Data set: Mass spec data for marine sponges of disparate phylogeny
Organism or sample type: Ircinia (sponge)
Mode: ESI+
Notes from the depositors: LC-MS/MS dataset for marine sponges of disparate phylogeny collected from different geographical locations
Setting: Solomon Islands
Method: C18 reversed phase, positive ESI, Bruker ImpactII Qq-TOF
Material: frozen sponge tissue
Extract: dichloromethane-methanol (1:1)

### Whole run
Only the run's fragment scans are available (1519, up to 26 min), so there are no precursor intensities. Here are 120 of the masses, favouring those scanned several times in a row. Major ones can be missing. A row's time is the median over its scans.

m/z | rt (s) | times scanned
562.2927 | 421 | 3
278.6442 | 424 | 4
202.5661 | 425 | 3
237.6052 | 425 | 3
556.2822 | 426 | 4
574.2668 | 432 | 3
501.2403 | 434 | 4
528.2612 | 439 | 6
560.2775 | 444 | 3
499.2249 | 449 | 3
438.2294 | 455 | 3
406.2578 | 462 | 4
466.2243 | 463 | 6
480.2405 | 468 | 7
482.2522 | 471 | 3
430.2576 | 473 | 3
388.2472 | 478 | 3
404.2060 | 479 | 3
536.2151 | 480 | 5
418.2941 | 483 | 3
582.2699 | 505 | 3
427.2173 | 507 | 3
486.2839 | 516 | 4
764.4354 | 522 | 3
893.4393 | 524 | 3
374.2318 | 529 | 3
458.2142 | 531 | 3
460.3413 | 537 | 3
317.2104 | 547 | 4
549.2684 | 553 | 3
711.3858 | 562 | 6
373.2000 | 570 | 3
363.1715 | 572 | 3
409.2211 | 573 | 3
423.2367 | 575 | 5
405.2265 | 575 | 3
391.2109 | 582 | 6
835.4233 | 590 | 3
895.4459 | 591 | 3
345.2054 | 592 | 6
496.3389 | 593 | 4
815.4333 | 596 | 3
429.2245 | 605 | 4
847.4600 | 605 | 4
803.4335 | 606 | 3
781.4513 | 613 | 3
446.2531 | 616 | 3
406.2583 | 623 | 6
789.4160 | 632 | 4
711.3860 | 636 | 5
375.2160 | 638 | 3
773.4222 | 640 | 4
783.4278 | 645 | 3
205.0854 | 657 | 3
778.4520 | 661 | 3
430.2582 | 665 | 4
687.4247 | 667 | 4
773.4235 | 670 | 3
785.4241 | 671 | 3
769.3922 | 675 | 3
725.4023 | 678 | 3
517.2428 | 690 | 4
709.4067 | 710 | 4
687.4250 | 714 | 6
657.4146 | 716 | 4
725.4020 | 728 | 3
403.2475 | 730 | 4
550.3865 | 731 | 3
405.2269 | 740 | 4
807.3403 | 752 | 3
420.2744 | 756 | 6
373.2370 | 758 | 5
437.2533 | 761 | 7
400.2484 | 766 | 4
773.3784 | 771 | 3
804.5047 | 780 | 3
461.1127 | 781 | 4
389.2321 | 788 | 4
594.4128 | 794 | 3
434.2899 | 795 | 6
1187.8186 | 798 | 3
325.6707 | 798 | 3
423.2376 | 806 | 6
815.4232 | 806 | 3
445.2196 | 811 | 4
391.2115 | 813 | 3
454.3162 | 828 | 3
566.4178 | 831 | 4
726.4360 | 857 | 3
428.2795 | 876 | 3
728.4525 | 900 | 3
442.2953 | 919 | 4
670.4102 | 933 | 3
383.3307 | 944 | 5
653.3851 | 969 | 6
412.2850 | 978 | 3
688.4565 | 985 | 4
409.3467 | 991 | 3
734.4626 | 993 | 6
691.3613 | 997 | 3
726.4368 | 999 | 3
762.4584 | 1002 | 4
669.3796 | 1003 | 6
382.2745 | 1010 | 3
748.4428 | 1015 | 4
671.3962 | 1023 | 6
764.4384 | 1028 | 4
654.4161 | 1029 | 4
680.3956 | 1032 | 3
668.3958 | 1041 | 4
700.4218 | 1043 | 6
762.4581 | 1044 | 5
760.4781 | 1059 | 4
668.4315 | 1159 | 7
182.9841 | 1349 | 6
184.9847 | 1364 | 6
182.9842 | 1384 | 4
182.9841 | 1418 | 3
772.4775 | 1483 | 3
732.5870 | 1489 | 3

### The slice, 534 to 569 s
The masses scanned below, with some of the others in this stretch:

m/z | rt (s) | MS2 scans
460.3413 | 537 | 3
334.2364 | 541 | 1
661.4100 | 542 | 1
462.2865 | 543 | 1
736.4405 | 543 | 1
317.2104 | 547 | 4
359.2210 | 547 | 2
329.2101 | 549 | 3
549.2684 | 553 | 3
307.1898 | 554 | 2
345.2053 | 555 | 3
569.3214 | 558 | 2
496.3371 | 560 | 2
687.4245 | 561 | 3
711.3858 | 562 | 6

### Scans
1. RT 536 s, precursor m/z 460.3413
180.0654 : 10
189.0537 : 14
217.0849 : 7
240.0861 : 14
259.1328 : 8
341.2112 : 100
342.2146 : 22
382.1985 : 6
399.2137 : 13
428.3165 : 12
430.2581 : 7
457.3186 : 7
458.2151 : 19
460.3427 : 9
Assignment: Losses from the precursor: CH4O to 428.3165.

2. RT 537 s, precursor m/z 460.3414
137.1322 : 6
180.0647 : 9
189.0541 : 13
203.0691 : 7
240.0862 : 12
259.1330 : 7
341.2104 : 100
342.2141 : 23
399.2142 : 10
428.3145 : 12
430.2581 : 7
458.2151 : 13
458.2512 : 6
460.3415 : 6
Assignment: Losses from the precursor: CH4O to 428.3145.

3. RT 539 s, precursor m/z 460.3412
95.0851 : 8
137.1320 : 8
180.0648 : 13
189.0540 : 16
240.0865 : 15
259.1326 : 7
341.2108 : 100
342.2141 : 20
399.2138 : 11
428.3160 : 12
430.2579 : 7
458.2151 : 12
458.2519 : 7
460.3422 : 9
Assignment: Losses from the precursor: CH4O to 428.3160. Small ions: 95.0851 C7H11+.

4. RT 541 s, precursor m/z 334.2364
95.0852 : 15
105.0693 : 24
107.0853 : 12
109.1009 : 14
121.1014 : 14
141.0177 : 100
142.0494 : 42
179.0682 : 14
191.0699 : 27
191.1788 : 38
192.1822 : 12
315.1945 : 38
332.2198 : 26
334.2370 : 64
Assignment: Small ions: 142.0494 C6H8NO3+, 121.1014 C9H13+, 109.1009 C8H13+, 107.0853 C8H11+, 95.0852 C7H11+.

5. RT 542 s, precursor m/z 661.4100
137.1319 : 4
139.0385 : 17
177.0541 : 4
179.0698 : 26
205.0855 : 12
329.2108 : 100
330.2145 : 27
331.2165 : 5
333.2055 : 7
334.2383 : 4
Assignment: Ion formula probably C41H57O7+. Confidence 0.58.
Peak formulas, by exact mass: m/z 333.2055 C20H29O4+; m/z 329.2108 C21H29O3+; m/z 205.0855 C12H13O3+; m/z 179.0698 C10H11O3+; m/z 177.0541 C10H9O3+; m/z 139.0385 C7H7O3+

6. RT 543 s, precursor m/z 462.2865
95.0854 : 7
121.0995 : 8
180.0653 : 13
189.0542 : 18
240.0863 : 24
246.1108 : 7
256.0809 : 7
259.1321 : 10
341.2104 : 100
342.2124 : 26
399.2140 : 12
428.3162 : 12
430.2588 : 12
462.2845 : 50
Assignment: Ion formula probably C26H40NO6+. Confidence 0.65.
Peak formulas, by exact mass: m/z 462.2845 precursor; m/z 430.2588 C25H36NO5+ (loss of CH4O); m/z 399.2140 C24H31O5+; m/z 341.2104 C22H29O3+; m/z 259.1321 C16H19O3+; m/z 256.0809 C11H14NO6+; m/z 246.1108 C14H16NO3+; m/z 240.0863 C11H14NO5+; m/z 189.0542 C11H9O3+; m/z 180.0653 C9H10NO3+; m/z 95.0854 C7H11+

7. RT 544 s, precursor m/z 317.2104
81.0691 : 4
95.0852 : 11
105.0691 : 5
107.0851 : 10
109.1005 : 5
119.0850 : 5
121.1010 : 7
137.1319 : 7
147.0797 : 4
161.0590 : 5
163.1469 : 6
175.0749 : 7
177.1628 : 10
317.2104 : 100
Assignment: Ion formula C20H29O3+; adduct and structure open. Confidence 1.00.
Peak formulas, by exact mass: m/z 317.2104 precursor; m/z 175.0749 C11H11O2+; m/z 163.1469 C12H19+; m/z 161.0590 C10H9O2+; m/z 147.0797 C10H11O+; m/z 121.1010 C9H13+; m/z 119.0850 C9H11+; m/z 109.1005 C8H13+; m/z 107.0851 C8H11+; m/z 105.0691 C8H9+; m/z 95.0852 C7H11+; m/z 81.0691 C6H9+

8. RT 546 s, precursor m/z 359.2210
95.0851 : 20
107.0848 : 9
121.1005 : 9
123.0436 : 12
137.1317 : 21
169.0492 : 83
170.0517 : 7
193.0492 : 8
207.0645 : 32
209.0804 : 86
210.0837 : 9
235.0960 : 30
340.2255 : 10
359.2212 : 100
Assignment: C22H31O4+; most likely C22H30O4 as [M+H]+. No structure assigned. Confidence 0.87.
Peak formulas, by exact mass: m/z 359.2212 precursor; m/z 235.0960 C13H15O4+; m/z 209.0804 C11H13O4+; m/z 207.0645 C11H11O4+; m/z 193.0492 C10H9O4+; m/z 169.0492 C8H9O4+; m/z 123.0436 C7H7O2+; m/z 121.1005 C9H13+; m/z 107.0848 C8H11+; m/z 95.0851 C7H11+

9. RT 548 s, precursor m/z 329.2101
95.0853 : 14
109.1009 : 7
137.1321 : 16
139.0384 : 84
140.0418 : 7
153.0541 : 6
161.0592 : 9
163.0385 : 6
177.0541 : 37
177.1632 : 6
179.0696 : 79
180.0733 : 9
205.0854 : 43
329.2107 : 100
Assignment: Ion formula C21H29O3+; adduct and structure open. Confidence 0.97.
Peak formulas, by exact mass: m/z 329.2107 precursor; m/z 205.0854 C12H13O3+; m/z 179.0696 C10H11O3+; m/z 177.0541 C10H9O3+; m/z 163.0385 C9H7O3+; m/z 161.0592 C10H9O2+; m/z 153.0541 C8H9O3+; m/z 139.0384 C7H7O3+; m/z 109.1009 C8H13+; m/z 95.0853 C7H11+

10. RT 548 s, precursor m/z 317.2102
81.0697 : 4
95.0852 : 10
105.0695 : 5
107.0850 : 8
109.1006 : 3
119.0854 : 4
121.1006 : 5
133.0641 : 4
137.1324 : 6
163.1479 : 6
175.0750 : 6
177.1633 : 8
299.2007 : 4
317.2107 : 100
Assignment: Ion formula C20H29O3+; adduct and structure open. Confidence 1.00.
Peak formulas, by exact mass: m/z 317.2107 precursor; m/z 299.2007 C20H27O2+ (loss of H2O); m/z 175.0750 C11H11O2+; m/z 163.1479 C12H19+; m/z 133.0641 C9H9O+; m/z 121.1006 C9H13+; m/z 119.0854 C9H11+; m/z 109.1006 C8H13+; m/z 107.0850 C8H11+; m/z 105.0695 C8H9+; m/z 95.0852 C7H11+; m/z 81.0697 C6H9+

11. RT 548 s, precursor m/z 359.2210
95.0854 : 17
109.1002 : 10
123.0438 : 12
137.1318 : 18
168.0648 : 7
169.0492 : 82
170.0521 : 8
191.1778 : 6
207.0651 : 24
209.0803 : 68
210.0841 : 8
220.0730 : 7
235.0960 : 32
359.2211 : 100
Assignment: C22H31O4+; most likely C22H30O4 as [M+H]+. No structure assigned. Confidence 0.87.
Peak formulas, by exact mass: m/z 359.2211 precursor; m/z 235.0960 C13H15O4+; m/z 209.0803 C11H13O4+; m/z 207.0651 C11H11O4+; m/z 191.1778 C14H23+; m/z 169.0492 C8H9O4+; m/z 123.0438 C7H7O2+; m/z 109.1002 C8H13+; m/z 95.0854 C7H11+

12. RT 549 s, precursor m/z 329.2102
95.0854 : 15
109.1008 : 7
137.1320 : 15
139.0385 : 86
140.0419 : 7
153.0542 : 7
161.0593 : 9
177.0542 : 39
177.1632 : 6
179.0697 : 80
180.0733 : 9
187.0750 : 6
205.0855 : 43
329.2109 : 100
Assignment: Ion formula C21H29O3+; adduct and structure open. Confidence 0.97.
Peak formulas, by exact mass: m/z 329.2109 precursor; m/z 205.0855 C12H13O3+; m/z 187.0750 C12H11O2+; m/z 179.0697 C10H11O3+; m/z 177.0542 C10H9O3+; m/z 161.0593 C10H9O2+; m/z 153.0542 C8H9O3+; m/z 139.0385 C7H7O3+; m/z 109.1008 C8H13+; m/z 95.0854 C7H11+

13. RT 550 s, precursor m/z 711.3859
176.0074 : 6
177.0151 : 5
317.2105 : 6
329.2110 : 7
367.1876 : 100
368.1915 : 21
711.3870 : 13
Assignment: Ion formula C42H56NaO8+; adduct and structure open. Confidence 0.98. Likely class: Prenol lipids.
Peak formulas, by exact mass: m/z 711.3870 precursor; m/z 177.0151 C7H6NaO4+

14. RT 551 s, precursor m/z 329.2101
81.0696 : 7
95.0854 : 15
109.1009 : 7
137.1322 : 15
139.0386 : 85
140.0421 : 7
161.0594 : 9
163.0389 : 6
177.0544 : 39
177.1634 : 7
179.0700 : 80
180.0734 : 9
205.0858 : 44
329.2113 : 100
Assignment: Ion formula C21H29O3+; adduct and structure open. Confidence 0.97.
Peak formulas, by exact mass: m/z 329.2113 precursor; m/z 205.0858 C12H13O3+; m/z 179.0700 C10H11O3+; m/z 177.0544 C10H9O3+; m/z 163.0389 C9H7O3+; m/z 161.0594 C10H9O2+; m/z 139.0386 C7H7O3+; m/z 109.1009 C8H13+; m/z 95.0854 C7H11+; m/z 81.0696 C6H9+

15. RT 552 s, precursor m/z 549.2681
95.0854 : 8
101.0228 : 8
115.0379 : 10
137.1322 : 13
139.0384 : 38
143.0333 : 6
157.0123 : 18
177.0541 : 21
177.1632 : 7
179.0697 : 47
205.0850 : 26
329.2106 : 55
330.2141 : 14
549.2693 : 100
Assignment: Ion formula probably C29H41O10+. Confidence 0.79.
Peak formulas, by exact mass: m/z 549.2693 precursor; m/z 329.2106 C21H29O3+; m/z 205.0850 C12H13O3+; m/z 179.0697 C10H11O3+; m/z 177.0541 C10H9O3+; m/z 157.0123 C6H5O5+; m/z 143.0333 C6H7O4+; m/z 139.0384 C7H7O3+; m/z 115.0379 C5H7O3+; m/z 101.0228 C4H5O3+; m/z 95.0854 C7H11+

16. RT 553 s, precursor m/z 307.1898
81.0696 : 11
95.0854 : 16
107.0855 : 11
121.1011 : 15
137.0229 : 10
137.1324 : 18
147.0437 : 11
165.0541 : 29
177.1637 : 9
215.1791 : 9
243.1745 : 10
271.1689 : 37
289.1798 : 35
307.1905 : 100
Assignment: Ion formula C18H27O4+; adduct and structure open. Confidence 0.99.
Peak formulas, by exact mass: m/z 307.1905 precursor; m/z 289.1798 C18H25O3+ (loss of H2O); m/z 271.1689 C18H23O2+ (loss of 2 H2O); m/z 243.1745 C17H23O+ (loss of CH2O2 + H2O); m/z 215.1791 C16H23+ (loss of C2H4O4); m/z 165.0541 C9H9O3+; m/z 147.0437 C9H7O2+; m/z 137.0229 C7H5O3+; m/z 121.1011 C9H13+; m/z 107.0855 C8H11+; m/z 95.0854 C7H11+; m/z 81.0696 C6H9+

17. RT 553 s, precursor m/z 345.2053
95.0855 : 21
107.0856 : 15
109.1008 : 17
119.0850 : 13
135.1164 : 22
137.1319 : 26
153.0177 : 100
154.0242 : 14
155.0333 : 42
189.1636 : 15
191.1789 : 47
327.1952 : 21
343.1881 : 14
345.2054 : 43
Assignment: Ion formula C21H29O4+; adduct and structure open. Confidence 1.00.
Peak formulas, by exact mass: m/z 345.2054 precursor; m/z 327.1952 C21H27O3+ (loss of H2O); m/z 191.1789 C14H23+; m/z 189.1636 C14H21+; m/z 155.0333 C7H7O4+; m/z 153.0177 C7H5O4+; m/z 135.1164 C10H15+; m/z 119.0850 C9H11+; m/z 109.1008 C8H13+; m/z 107.0856 C8H11+; m/z 95.0855 C7H11+

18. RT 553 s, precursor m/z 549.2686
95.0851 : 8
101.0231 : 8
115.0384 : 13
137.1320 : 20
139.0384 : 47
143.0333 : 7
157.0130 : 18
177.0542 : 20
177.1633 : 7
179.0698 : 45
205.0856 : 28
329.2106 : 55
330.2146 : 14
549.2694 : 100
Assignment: Ion formula probably C29H41O10+. Confidence 0.79.
Peak formulas, by exact mass: m/z 549.2694 precursor; m/z 329.2106 C21H29O3+; m/z 205.0856 C12H13O3+; m/z 179.0698 C10H11O3+; m/z 177.0542 C10H9O3+; m/z 157.0130 C6H5O5+; m/z 143.0333 C6H7O4+; m/z 139.0384 C7H7O3+; m/z 115.0384 C5H7O3+; m/z 101.0231 C4H5O3+; m/z 95.0851 C7H11+

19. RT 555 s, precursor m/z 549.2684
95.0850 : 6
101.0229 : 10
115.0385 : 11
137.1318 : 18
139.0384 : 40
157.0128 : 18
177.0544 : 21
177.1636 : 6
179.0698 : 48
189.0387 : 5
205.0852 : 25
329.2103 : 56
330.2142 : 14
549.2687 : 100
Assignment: Ion formula probably C29H41O10+. Confidence 0.79.
Peak formulas, by exact mass: m/z 549.2687 precursor; m/z 329.2103 C21H29O3+; m/z 205.0852 C12H13O3+; m/z 189.0387 C7H9O6+; m/z 179.0698 C10H11O3+; m/z 177.0544 C10H9O3+; m/z 157.0128 C6H5O5+; m/z 139.0384 C7H7O3+; m/z 115.0385 C5H7O3+; m/z 101.0229 C4H5O3+; m/z 95.0850 C7H11+

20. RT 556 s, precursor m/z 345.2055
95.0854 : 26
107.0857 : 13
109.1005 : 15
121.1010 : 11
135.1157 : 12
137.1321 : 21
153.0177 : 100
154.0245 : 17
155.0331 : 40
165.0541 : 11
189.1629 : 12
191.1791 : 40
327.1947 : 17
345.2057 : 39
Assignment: Ion formula C21H29O4+; adduct and structure open. Confidence 1.00.
Peak formulas, by exact mass: m/z 345.2057 precursor; m/z 327.1947 C21H27O3+ (loss of H2O); m/z 191.1791 C14H23+; m/z 189.1629 C14H21+; m/z 165.0541 C9H9O3+; m/z 155.0331 C7H7O4+; m/z 153.0177 C7H5O4+; m/z 135.1157 C10H15+; m/z 121.1010 C9H13+; m/z 109.1005 C8H13+; m/z 107.0857 C8H11+; m/z 95.0854 C7H11+

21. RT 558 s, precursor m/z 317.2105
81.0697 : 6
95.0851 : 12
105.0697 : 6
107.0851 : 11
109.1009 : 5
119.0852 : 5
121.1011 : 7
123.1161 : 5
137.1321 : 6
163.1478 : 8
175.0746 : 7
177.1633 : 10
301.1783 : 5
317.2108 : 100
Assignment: Ion formula C20H29O3+; adduct and structure open. Confidence 1.00.
Peak formulas, by exact mass: m/z 317.2108 precursor; m/z 301.1783 C19H25O3+ (loss of CH4); m/z 175.0746 C11H11O2+; m/z 163.1478 C12H19+; m/z 123.1161 C9H15+; m/z 121.1011 C9H13+; m/z 119.0852 C9H11+; m/z 109.1009 C8H13+; m/z 107.0851 C8H11+; m/z 105.0697 C8H9+; m/z 95.0851 C7H11+; m/z 81.0697 C6H9+

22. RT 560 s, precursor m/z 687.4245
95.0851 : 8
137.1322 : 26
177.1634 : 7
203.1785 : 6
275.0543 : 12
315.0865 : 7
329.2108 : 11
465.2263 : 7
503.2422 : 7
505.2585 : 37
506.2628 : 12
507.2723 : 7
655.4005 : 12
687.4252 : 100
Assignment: Losses from the precursor: CH4O to 655.4005. Small ions: 95.0851 C7H11+. Ranked ion formulas (unconfirmed): C43H59O7+ 0.16.

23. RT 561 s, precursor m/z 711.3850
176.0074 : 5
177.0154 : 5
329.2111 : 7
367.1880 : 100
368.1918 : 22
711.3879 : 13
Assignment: Ion formula C42H56NaO8+; adduct and structure open. Confidence 0.98. Likely class: Prenol lipids.
Peak formulas, by exact mass: m/z 711.3879 precursor; m/z 177.0154 C7H6NaO4+

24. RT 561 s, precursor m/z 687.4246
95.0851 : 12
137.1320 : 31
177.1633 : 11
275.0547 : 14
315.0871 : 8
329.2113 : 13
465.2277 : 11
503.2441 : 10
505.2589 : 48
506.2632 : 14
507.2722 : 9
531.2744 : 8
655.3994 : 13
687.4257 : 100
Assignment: Losses from the precursor: CH4O to 655.3994. Small ions: 95.0851 C7H11+. Ranked ion formulas (unconfirmed): C43H59O7+ 0.16.

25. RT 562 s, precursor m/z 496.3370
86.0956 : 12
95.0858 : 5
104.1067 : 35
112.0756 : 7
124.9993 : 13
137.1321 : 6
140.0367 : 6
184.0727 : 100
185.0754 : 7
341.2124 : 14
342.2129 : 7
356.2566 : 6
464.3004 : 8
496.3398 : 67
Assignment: [M+H]+ of LPC 16:0, C24H50NO7P (rule-based lipid annotation).
Peak formulas, by exact mass: m/z 496.3398 precursor; m/z 356.2566 C16H39NO5P+; m/z 184.0727 C5H15NO4P+; m/z 124.9993 C2H6O4P+; m/z 112.0756 C6H10NO+; m/z 104.1067 C5H14NO+; m/z 95.0858 C7H11+; m/z 86.0956 C5H12N+

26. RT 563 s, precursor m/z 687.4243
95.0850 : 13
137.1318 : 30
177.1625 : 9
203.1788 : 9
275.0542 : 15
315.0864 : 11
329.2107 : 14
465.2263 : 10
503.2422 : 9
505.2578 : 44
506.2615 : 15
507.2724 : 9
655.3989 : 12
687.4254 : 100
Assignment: Losses from the precursor: CH4O to 655.3989.

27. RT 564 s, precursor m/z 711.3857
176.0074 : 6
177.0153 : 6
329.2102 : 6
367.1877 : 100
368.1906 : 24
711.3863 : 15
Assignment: Ion formula C42H56NaO8+; adduct and structure open. Confidence 0.98. Likely class: Prenol lipids.
Peak formulas, by exact mass: m/z 711.3863 precursor; m/z 177.0153 C7H6NaO4+

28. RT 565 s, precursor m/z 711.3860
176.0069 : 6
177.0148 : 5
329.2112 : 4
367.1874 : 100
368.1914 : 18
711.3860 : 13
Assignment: Ion formula C42H56NaO8+; adduct and structure open. Confidence 0.98. Likely class: Prenol lipids.
Peak formulas, by exact mass: m/z 711.3860 precursor; m/z 329.2112 C21H29O3+; m/z 177.0148 C7H6NaO4+

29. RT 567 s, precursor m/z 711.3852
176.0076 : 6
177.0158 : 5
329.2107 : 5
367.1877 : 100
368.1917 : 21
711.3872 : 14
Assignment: Ion formula C42H56NaO8+; adduct and structure open. A better scan would help confirm this. Confidence 0.95.
Peak formulas, by exact mass: m/z 711.3872 precursor; m/z 177.0158 C7H6NaO4+

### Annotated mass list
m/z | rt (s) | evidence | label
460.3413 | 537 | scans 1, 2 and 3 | unknown
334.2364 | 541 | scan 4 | unknown
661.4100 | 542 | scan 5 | tentatively C41H57O7+
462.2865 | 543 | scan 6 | tentatively C26H40NO6+
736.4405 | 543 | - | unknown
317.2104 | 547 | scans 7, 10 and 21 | C20H29O3+
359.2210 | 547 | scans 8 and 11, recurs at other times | probably C22H30O4 [M+H]+ (perhaps background, or a peak's tail)
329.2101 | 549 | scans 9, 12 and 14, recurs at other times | C21H29O3+ (perhaps background, or a peak's tail)
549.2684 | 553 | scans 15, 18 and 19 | tentatively C29H41O10+
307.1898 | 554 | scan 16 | C18H27O4+
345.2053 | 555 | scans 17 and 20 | C21H29O4+
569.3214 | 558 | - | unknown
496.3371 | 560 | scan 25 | LPC 16:0, C24H50NO7P [M+H]+
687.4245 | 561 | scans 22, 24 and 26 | unknown
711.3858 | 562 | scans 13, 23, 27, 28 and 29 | C42H56NaO8+